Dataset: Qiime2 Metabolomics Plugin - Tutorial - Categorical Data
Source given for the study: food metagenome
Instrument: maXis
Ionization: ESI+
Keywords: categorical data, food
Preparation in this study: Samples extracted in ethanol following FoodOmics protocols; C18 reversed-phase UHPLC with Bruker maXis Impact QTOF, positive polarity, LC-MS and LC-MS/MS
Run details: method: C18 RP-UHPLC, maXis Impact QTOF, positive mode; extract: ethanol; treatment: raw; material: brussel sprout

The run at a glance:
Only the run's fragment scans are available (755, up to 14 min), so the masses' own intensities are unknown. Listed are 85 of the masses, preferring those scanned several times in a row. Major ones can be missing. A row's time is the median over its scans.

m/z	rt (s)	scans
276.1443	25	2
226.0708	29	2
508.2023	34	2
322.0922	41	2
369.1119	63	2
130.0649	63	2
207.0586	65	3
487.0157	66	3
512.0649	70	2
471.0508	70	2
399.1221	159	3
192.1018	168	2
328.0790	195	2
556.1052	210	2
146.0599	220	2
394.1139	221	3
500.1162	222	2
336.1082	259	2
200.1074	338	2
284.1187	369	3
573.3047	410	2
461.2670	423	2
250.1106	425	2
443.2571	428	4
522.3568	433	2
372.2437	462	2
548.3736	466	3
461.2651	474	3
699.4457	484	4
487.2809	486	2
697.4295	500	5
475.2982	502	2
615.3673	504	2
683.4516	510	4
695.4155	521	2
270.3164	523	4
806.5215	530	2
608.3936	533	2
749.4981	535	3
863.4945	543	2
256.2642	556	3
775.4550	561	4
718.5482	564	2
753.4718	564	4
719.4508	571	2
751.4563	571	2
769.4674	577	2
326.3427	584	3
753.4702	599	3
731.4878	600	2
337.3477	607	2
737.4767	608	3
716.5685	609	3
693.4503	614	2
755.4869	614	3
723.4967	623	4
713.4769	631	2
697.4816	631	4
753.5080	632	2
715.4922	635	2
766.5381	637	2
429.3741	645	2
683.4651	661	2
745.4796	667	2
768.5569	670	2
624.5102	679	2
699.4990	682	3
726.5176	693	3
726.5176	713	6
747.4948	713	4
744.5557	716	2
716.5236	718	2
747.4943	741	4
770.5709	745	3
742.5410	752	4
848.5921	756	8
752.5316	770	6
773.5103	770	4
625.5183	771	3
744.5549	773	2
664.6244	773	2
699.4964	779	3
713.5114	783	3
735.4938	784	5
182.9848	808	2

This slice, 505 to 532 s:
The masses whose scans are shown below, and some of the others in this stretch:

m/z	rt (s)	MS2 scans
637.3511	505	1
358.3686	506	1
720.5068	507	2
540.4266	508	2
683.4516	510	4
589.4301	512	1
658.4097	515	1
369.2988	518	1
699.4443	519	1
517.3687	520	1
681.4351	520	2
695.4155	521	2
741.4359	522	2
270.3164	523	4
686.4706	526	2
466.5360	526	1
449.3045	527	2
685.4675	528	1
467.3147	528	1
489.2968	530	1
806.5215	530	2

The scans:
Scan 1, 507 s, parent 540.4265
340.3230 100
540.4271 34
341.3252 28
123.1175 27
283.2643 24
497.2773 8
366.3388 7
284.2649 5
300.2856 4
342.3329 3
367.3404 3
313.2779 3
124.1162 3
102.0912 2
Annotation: C31H58NO6+; most likely C31H57NO6 as [M+H]+. No structure assigned. (p = 0.81). Likely class: Fatty Acyls.
Possible structures for C31H57NO6 [M+H]+ (probability):
- 0.23 CCCCCCCCCCCCCCCC(=O)OCCN1C(C)(C)CC(OC(=O)CCC(=O)O)CC1(C)C (in silico)
- 0.77 none of these
Peaks:
- 540.4271 precursor
- 366.3388 C23H44NO2+
- 340.3230 C21H42NO2+
- 283.2643 C18H35O2+
- 123.1175 C9H15+

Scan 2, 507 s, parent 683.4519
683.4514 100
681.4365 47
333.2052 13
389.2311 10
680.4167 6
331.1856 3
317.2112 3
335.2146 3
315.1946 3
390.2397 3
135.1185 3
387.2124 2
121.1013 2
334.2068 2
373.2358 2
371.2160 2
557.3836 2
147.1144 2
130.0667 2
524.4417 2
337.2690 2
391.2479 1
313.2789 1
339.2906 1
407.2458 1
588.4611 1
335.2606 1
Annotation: Ion formula probably C39H64NaO8+. A better scan would help confirm this.

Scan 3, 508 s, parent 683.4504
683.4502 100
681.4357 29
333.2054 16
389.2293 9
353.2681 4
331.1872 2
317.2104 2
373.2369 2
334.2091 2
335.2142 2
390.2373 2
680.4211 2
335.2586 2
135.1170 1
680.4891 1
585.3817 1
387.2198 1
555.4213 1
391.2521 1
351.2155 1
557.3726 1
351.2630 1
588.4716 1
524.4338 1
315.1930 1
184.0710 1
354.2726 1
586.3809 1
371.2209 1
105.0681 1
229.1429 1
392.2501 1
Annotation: C39H64NaO8+; most likely C39H64O8 as [M+Na]+. No structure assigned. A better scan would help confirm this. (p = 0.82).
Peaks:
- 683.4502 precursor
- 585.3817 C35H53O7+
- 335.2586 C21H35O3+
- 331.1872 C18H28NaO4+
- 135.1170 C10H15+

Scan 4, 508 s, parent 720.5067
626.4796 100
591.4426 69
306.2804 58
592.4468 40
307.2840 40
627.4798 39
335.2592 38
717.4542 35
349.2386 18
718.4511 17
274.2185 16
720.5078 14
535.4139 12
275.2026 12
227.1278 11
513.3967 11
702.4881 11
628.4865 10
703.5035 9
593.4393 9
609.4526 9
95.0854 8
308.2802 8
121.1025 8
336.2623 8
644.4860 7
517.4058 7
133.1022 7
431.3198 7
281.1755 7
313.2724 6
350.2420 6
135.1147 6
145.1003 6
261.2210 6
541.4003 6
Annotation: Fragments with one fitting formula: 133.1022 C10H13+, 95.0854 C7H11+.

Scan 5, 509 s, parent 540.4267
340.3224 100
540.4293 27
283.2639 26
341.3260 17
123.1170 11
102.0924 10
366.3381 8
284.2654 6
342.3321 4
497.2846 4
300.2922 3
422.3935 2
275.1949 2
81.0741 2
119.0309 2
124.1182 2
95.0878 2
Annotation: C31H58NO6+; most likely C31H57NO6 as [M+H]+. No structure assigned. (p = 0.81). Likely class: Fatty Acyls.
Possible structures for C31H57NO6 [M+H]+ (probability):
- 0.23 CCCCCCCCCCCCCCCC(=O)OCCN1C(C)(C)CC(OC(=O)CCC(=O)O)CC1(C)C (in silico)
- 0.77 none of these
Peaks:
- 540.4293 precursor
- 366.3381 C23H44NO2+
- 340.3224 C21H42NO2+
- 283.2639 C18H35O2+
- 123.1170 C9H15+
- 102.0924 C5H12NO+

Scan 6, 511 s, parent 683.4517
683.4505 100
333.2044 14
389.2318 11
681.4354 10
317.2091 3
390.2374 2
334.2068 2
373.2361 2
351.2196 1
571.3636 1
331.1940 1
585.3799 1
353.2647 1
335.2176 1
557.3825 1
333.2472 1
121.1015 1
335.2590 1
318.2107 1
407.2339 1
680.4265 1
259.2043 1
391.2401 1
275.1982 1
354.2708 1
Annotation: C39H64NaO8+; most likely C39H64O8 as [M+Na]+. No structure assigned. (p = 0.88).
Peaks:
- 683.4505 precursor
- 353.2647 C19H38NaO4+
- 335.2590 C21H35O3+
- 335.2176 C18H32NaO4+
- 121.1015 C9H13+

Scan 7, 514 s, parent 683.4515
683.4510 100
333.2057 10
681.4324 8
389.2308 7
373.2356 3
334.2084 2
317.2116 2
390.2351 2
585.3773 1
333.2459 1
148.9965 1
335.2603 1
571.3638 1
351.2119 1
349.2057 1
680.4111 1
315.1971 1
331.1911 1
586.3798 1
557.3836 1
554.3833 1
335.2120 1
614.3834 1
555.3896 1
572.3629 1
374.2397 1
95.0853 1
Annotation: C39H64NaO8+; most likely C39H64O8 as [M+Na]+. No structure assigned. (p = 0.87).
Peaks:
- 683.4510 precursor
- 335.2603 C21H35O3+
- 331.1911 C20H27O4+
- 317.2116 C20H29O3+
- 315.1971 C20H27O3+
- 95.0853 C7H11+

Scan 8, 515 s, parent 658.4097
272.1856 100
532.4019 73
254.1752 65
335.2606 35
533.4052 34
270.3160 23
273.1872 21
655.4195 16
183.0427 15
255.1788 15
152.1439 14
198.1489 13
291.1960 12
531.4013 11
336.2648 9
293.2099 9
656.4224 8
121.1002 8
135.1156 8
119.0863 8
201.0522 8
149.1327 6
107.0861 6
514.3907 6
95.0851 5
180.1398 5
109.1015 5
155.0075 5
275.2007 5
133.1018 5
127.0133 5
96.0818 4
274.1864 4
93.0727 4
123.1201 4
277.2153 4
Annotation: Fragments with one fitting formula: 152.1439 C10H18N+, 149.1327 C11H17+, 119.0863 C9H11+, 109.1015 C8H13+, 107.0861 C8H11+, 95.0851 C7H11+.

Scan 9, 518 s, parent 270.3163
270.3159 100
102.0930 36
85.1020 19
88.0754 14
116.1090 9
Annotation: The ion is C18H40N+.

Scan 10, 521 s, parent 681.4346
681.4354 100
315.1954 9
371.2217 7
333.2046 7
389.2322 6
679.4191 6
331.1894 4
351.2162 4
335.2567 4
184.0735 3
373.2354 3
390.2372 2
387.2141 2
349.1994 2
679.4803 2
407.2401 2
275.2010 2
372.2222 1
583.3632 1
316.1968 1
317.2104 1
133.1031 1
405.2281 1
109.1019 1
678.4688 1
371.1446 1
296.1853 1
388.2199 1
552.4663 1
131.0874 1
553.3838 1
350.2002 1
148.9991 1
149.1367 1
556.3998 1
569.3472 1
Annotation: Ranked ion formulas (unconfirmed): C41H61O8+, score 0.11. Fragments with one fitting formula: 109.1019 C8H13+.

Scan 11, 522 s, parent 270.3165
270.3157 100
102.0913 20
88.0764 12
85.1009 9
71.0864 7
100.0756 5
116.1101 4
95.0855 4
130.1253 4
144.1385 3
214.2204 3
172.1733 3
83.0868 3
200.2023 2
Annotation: The ion is C18H40N+.

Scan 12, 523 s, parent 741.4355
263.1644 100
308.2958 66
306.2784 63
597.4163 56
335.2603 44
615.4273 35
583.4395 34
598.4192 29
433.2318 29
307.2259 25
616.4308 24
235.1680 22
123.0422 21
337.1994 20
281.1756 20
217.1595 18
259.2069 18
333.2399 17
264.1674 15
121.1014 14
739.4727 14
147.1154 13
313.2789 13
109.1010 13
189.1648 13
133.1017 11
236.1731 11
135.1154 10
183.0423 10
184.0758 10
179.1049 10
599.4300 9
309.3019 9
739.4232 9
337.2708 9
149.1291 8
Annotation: Fragments with one fitting formula: 133.1017 C10H13+, 121.1014 C9H13+, 109.1010 C8H13+.

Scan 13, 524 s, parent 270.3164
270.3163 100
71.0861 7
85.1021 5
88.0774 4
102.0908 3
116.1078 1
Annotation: The ion is C18H40N+. (p = 1.00). Likely class: Organonitrogen compounds.
Peaks:
- 270.3163 precursor
- 85.1021 C6H13+
- 71.0861 C5H11+

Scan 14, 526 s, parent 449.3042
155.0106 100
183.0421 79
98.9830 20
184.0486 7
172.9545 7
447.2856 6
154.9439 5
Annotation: Ion formula probably C23H46O6P+. This ion alone may not settle the call. (p = 0.86).
Peaks:
- 183.0421 C5H12O5P+
- 155.0106 C3H8O5P+
- 98.9830 H4O4P+

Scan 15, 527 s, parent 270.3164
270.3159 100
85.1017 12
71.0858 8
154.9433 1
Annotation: The ion is C18H40N+. (p = 1.00). Likely class: Organonitrogen compounds.
Peaks:
- 270.3159 precursor
- 85.1017 C6H13+
- 71.0858 C5H11+

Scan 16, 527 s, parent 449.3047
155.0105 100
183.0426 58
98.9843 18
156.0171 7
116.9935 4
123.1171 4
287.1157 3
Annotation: Ion formula probably C23H46O6P+. This ion alone may not settle the call. (p = 0.62).
Peaks:
- 155.0105 C3H8O5P+
- 98.9843 H4O4P+

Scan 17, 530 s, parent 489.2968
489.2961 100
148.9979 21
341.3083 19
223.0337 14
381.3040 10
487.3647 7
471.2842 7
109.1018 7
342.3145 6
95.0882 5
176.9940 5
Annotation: C23H47NaO7P+; most likely C23H47O7P as [M+Na]+. No structure assigned. (p = 0.94). Likely class: Glycerophospholipids.
Possible structures for C23H47O7P [M+Na]+ (probability):
- 0.15 CCCCCCCCCCCCCCCCCC(=O)OCC(O)COP(=O)(O)OCC (in silico)
- 0.03 CCCCCCCCCCCCCCCCCC(=O)OCC(O)COP(=O)(OC)OC (in silico)
- 0.82 none of these
Peaks:
- 489.2961 precursor
- 471.2842 C23H45NaO6P+
- 223.0337 C5H13NaO6P+
- 148.9979 C2H7NaO4P+
- 109.1018 C8H13+

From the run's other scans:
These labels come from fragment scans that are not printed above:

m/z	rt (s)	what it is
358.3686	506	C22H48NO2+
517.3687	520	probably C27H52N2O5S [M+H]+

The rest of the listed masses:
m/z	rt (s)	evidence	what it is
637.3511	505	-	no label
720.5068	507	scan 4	no label
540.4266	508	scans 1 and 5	probably C31H57NO6 [M+H]+
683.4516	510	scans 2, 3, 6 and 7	probably C39H64O8 [M+Na]+
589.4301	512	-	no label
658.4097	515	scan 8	no label
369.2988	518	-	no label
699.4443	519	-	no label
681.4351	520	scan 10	no label
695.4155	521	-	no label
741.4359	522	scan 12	no label
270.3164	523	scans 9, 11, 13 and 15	probably C18H40N+
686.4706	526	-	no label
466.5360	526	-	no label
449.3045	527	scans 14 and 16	tentatively C23H46O6P+
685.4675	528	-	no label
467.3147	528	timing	probably [M+H]+ of the molecule that gives 489.2968 (C23H47O7P)
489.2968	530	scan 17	probably C23H47O7P [M+Na]+
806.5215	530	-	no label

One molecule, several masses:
- At 530 s, 2 masses probably come from one molecule, C23H47O7P: 489.2968 [M+Na]+ and 467.3147 [M+H]+.